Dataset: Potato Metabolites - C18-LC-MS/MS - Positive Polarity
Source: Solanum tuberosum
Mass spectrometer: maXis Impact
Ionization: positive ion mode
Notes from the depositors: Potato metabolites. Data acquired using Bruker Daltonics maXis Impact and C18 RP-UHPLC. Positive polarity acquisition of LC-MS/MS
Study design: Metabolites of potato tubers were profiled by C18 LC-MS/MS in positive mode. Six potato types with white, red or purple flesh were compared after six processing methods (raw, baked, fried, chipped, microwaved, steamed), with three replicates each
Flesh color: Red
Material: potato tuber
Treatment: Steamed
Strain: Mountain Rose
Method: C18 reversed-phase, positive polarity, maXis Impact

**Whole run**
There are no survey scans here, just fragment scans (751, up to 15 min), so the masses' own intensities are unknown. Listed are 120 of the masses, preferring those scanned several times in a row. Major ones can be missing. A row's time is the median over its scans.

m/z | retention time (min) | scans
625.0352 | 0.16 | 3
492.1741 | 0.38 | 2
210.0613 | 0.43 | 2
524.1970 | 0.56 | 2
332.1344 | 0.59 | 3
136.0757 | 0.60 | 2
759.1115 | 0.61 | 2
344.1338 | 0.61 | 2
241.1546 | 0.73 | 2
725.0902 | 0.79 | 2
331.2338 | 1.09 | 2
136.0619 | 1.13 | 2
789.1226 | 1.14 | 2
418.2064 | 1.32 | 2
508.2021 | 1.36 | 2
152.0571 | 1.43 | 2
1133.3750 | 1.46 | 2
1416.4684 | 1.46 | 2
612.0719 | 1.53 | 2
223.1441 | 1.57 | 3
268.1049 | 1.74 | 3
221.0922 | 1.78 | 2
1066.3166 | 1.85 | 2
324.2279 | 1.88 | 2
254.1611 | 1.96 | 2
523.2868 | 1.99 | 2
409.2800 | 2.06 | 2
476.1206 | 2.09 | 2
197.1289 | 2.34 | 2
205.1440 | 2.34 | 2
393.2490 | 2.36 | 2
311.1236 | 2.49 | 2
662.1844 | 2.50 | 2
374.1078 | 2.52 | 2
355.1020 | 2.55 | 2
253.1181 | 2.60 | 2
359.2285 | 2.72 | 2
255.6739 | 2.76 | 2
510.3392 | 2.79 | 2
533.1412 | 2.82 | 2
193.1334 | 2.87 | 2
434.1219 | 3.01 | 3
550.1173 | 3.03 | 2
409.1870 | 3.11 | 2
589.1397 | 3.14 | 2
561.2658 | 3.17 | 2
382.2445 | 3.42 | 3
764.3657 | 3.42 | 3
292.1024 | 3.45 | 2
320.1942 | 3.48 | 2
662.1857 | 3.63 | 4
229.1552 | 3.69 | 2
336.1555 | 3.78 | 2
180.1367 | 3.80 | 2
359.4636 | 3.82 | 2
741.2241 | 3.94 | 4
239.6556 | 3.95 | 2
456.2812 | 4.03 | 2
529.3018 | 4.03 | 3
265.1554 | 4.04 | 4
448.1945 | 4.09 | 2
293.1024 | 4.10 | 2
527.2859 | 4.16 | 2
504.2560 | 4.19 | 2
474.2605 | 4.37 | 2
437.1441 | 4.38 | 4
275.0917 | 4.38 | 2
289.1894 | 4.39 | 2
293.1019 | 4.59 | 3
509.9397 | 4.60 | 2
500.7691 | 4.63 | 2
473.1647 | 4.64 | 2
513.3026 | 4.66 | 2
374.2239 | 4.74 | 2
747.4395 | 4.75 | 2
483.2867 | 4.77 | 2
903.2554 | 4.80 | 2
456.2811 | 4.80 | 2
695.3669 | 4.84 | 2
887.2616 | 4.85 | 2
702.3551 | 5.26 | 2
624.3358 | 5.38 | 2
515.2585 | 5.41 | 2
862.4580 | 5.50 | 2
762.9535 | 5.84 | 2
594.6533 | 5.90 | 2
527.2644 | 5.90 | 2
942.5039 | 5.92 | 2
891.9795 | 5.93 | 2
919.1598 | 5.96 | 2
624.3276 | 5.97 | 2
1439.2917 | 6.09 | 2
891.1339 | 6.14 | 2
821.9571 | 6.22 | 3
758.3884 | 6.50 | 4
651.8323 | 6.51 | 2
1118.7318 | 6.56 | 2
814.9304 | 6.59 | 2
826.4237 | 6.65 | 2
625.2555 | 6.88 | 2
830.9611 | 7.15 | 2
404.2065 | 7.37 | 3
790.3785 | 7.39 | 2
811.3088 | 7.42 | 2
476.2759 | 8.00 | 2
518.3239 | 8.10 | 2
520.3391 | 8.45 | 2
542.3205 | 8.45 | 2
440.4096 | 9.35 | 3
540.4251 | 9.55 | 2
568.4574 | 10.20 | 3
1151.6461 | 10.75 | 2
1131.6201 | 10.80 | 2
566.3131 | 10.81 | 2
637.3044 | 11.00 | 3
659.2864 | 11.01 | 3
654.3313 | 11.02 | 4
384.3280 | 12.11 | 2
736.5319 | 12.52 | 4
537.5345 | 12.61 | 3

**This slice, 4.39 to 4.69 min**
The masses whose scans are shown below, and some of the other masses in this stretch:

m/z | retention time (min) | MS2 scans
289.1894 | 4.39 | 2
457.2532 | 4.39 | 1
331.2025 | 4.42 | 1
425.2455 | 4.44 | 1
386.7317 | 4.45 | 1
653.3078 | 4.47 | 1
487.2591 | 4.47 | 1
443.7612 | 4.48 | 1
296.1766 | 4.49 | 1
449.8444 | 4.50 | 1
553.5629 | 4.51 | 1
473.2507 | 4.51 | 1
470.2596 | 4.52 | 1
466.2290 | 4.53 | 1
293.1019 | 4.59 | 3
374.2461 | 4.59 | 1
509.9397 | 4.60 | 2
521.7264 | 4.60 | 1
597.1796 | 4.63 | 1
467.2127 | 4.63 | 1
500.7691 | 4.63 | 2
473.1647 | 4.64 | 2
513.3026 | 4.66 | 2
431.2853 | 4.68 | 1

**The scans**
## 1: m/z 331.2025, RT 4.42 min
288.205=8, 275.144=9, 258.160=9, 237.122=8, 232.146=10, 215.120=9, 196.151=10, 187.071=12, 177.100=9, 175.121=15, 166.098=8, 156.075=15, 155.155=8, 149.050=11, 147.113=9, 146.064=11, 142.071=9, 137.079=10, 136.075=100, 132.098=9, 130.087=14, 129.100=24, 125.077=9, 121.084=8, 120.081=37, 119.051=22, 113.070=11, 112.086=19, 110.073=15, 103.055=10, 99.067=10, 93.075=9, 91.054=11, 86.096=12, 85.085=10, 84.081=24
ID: Tentative composition C19H27N2O3+.
Peak formulas, by exact mass: 237.122 C12H17N2O3+ (C7H10 lost) | 232.146 C15H20O2+• | 155.155 C9H19N2+ | 147.113 C6H15N2O2+ | 136.075 C8H10NO+ | 130.087 C6H12NO2+ | 113.070 C5H9N2O+ | 103.055 C8H7+ | 91.054 C7H7+ | 86.096 C5H12N+ | 84.081 C5H10N+

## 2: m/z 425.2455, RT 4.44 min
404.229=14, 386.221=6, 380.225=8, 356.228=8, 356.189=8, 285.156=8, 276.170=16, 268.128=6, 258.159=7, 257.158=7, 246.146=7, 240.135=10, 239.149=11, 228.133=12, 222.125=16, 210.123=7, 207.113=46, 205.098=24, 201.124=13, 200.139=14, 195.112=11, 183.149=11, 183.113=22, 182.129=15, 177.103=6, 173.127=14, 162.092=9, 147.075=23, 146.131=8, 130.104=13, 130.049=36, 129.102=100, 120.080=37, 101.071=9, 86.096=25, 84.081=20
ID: Low-mass fragments fit 147.075 C5H11N2O3+, 101.071 C4H9N2O+, 86.096 C5H12N+, 84.081 C5H10N+. Often a marker: 86.096 (leucine or isoleucine immonium), 84.081 (lysine or pipecolate immonium); isomers are possible.

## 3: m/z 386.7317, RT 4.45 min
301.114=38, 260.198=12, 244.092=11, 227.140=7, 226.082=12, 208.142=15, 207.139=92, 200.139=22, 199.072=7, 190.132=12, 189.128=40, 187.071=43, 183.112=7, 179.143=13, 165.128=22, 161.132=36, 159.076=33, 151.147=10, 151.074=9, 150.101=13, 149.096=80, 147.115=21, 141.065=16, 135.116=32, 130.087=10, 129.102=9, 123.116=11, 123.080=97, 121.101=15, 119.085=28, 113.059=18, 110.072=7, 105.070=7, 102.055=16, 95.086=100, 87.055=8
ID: Low-mass fragments fit 165.128 C11H17O+, 161.132 C12H17+, 159.076 C6H11N2O3+, 130.087 C6H12NO2+, 121.101 C9H13+, 105.070 C8H9+, 102.055 C4H8NO2+, 95.086 C7H11+, 87.055 C3H7N2O+.

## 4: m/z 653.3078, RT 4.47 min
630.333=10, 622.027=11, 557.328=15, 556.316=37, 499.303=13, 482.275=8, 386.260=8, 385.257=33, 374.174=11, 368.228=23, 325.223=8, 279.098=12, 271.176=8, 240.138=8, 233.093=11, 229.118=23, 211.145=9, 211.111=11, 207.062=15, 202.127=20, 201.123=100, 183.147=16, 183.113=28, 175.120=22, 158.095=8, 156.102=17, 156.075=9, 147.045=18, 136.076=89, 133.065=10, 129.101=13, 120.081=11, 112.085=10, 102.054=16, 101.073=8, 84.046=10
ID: Low-mass fragments fit 102.054 C4H8NO2+.

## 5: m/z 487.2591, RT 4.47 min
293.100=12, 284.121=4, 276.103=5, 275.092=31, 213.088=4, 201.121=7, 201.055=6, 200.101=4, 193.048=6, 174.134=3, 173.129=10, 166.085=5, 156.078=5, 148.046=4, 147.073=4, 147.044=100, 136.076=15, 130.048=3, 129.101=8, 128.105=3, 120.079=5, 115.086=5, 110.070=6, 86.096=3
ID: Low-mass fragments fit 136.076 C8H10NO+, 115.086 C5H11N2O+. Often a marker: 136.076 (tyrosine immonium); isomers are possible.

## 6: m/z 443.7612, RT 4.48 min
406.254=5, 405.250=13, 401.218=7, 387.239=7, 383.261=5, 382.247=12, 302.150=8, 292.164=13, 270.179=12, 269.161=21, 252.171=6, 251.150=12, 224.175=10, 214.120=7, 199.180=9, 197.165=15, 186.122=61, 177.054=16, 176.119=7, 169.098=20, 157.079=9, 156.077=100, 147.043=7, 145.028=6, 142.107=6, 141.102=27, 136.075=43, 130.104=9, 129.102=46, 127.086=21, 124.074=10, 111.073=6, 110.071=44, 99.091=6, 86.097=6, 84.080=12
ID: Low-mass fragments fit 99.091 C5H11N2+, 86.097 C5H12N+, 84.080 C5H10N+.

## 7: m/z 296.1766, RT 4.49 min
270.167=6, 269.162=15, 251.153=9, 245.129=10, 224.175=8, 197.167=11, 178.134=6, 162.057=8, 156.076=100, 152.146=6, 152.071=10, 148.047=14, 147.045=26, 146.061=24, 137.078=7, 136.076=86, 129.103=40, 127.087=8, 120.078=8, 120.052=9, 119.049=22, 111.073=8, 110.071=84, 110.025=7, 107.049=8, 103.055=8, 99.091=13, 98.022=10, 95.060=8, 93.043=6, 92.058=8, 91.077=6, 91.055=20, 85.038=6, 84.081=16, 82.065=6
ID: Low-mass fragments fit 110.071 C5H8N3+, 103.055 C8H7+, 99.091 C5H11N2+, 95.060 C5H7N2+, 91.055 C7H7+, 84.081 C5H10N+, 82.065 C5H8N+. Often a marker: 110.071 (histidine immonium), 91.055 (benzyl or tropylium), 84.081 (lysine or pipecolate immonium); isomers are possible.

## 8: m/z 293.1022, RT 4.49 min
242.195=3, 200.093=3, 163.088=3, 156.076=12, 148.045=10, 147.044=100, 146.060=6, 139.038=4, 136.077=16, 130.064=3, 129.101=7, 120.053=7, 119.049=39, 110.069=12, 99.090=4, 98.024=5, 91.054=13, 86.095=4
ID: Likely formula C15H16O6 ([M+H]+, ion C15H17O6+). This scan alone may not settle the call.
Peak formulas, by exact mass: 147.044 C9H7O2+ | 119.049 C8H7O+ | 91.054 C7H7+

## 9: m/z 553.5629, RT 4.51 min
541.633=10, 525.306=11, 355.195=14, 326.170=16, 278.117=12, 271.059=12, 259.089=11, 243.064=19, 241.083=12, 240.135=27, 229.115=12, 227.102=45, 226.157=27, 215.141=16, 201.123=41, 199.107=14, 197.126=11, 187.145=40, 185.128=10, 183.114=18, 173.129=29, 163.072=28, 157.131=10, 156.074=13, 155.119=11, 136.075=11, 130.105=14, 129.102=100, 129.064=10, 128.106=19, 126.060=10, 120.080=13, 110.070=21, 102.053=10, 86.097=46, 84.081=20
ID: Low-mass fragments fit 155.119 C8H15N2O+, 86.097 C5H12N+, 84.081 C5H10N+. Often a marker: 86.097 (leucine or isoleucine immonium), 84.081 (lysine or pipecolate immonium); isomers are possible.

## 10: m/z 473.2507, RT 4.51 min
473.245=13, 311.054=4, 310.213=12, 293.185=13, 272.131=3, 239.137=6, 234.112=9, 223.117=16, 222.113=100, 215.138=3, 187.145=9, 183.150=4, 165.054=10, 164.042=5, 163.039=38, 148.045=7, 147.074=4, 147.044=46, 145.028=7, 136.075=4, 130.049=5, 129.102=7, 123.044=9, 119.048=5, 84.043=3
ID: Tentative composition C25H34N3O6+. The selected precursor is its M+1 isotope peak.

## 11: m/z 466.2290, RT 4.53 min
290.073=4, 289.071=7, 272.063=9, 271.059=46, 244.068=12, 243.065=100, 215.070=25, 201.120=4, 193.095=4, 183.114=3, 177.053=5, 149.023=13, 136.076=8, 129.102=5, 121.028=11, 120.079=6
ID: Likely formula C21H31N5O7 ([M+H]+, ion C21H32N5O7+). Class: Polypeptides. This scan alone may not settle the call.
Peak formulas, by exact mass: 289.071 C15H13O6+ | 215.070 C13H11O3+ | 149.023 C8H5O3+ | 136.076 C8H10NO+ | 121.028 C7H5O2+

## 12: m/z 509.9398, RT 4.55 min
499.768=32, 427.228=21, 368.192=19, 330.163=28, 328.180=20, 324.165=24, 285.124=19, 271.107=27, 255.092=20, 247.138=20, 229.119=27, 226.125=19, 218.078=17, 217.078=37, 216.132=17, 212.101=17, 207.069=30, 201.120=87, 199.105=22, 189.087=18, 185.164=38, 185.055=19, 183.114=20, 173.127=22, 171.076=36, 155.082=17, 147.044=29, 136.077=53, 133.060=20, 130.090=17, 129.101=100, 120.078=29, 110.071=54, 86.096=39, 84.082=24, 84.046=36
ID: Low-mass fragments fit 86.096 C5H12N+. Often a marker: 86.096 (leucine or isoleucine immonium); isomers are possible.

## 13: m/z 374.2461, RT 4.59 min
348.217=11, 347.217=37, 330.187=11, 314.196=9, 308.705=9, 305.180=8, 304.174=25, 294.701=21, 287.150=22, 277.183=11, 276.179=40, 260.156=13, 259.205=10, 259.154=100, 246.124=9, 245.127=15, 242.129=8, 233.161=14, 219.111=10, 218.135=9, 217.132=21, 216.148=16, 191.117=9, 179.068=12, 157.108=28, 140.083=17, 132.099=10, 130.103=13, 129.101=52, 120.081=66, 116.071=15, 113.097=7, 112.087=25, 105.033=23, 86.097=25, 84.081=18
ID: Low-mass fragments fit 116.071 C5H10NO2+, 113.097 C7H13O+, 86.097 C5H12N+, 84.081 C5H10N+. Often a marker: 86.097 (leucine or isoleucine immonium), 84.081 (lysine or pipecolate immonium); isomers are possible.

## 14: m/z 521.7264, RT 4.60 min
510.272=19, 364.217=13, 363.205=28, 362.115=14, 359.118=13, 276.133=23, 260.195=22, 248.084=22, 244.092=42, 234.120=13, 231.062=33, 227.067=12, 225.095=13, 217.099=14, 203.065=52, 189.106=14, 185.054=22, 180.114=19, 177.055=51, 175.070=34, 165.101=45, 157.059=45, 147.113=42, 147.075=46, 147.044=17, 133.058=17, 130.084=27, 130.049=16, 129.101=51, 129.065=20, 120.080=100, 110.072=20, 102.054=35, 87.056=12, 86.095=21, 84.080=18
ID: Low-mass fragments fit 147.075 C5H11N2O3+, 129.065 C5H9N2O2+, 102.054 C4H8NO2+, 87.056 C3H7N2O+, 84.080 C5H10N+. Often a marker: 84.080 (lysine or pipecolate immonium); isomers are possible.

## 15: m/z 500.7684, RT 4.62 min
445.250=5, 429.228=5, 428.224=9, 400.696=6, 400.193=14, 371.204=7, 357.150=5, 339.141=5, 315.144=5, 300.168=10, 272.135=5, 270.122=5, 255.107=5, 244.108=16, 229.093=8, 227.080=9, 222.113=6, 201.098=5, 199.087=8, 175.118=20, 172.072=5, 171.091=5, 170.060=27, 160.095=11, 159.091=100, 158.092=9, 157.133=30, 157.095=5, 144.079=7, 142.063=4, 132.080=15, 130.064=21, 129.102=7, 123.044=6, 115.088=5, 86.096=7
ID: Low-mass fragments fit 159.091 C10H11N2+, 158.092 C6H12N3O2+, 86.096 C5H12N+. Often a marker: 159.091 (tryptophan immonium); isomers are possible.

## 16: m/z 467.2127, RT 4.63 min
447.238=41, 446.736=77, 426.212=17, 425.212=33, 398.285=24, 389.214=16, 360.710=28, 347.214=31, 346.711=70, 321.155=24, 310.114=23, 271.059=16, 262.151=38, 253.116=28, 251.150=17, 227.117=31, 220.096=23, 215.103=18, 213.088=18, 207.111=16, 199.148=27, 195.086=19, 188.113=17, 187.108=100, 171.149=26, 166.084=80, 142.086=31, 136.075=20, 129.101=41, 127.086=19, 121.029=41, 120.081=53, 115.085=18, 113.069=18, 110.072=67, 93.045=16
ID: Likely formula C21H30N4O8 ([M+H]+, ion C21H31N4O8+). This scan alone may not settle the call.
Peak formulas, by exact mass: 426.212 C19H30N4O7+• | 227.117 C14H15N2O+ | 220.096 C12H14NO3+ | 215.103 C9H15N2O4+ | 213.088 C9H13N2O4+ | 199.148 C15H19+ | 195.086 C7H15O6+ | 187.108 C8H15N2O3+ | 171.149 C9H19N2O+ | 142.086 C7H12NO2+ | 136.075 C8H10NO+ | 127.086 C6H11N2O+ | 121.029 C7H5O2+ | 110.072 C5H8N3+ | 93.045 C5H5N2+
Candidates for C21H30N4O8 [M+H]+, with the chance of each: CC(C)C(NC(=O)C(N)CC(=O)O)C(=O)NC(CO)C(=O)NC(Cc1ccccc1)C(=O)O (in silico) 0.13 | other 0.87

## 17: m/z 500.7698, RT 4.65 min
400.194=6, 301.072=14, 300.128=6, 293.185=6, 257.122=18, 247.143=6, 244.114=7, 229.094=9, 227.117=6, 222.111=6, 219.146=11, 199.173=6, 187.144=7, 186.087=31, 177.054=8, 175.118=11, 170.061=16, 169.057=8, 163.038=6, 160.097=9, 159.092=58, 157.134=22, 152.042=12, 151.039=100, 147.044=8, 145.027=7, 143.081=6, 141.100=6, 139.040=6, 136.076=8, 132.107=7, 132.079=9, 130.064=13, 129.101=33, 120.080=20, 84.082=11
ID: Low-mass fragments fit 157.134 C8H17N2O+, 143.081 C6H11N2O2+, 139.040 C7H7O3+, 84.082 C5H10N+.

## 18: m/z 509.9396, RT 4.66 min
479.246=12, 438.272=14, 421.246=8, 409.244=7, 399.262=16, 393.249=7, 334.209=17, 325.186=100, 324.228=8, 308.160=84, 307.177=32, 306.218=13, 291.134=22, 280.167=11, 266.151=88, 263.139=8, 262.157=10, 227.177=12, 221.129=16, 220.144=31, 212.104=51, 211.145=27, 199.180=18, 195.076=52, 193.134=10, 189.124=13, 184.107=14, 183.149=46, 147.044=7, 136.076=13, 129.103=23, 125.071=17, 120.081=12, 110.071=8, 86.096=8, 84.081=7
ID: Low-mass fragments fit 86.096 C5H12N+, 84.081 C5H10N+.

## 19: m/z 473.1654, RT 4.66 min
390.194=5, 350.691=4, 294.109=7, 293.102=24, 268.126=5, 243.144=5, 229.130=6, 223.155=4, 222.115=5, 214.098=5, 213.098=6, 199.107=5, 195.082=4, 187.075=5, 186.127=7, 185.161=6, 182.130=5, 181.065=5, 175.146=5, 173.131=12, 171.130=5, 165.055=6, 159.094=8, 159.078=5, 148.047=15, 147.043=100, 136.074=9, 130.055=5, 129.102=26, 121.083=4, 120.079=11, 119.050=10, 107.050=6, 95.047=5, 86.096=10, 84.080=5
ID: Precursor loses C6H12O6 to 293.102. Low-mass fragments fit 86.096 C5H12N+, 84.080 C5H10N+.

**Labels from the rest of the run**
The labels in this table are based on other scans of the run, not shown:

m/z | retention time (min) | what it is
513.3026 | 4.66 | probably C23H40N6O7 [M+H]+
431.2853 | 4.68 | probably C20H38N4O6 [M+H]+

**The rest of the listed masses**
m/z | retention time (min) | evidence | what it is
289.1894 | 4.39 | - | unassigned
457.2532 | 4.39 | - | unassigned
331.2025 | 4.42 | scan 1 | tentatively C19H27N2O3+
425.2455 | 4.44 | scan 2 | unassigned
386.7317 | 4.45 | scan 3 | unassigned
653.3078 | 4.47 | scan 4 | unassigned
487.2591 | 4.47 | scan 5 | unassigned
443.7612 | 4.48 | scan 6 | unassigned
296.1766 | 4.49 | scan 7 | unassigned
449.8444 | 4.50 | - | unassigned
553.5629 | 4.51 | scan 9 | unassigned
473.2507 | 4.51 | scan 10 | perhaps an isotope peak of C25H34N3O6+
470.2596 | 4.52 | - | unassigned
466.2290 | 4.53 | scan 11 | probably C21H31N5O7 [M+H]+
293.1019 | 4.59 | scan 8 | probably C15H16O6 [M+H]+
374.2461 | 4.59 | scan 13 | unassigned
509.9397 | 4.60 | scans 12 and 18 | unassigned
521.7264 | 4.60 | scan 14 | unassigned
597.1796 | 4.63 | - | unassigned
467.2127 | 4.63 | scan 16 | probably C21H30N4O8 [M+H]+
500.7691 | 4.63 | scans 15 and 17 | unassigned
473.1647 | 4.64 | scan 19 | unassigned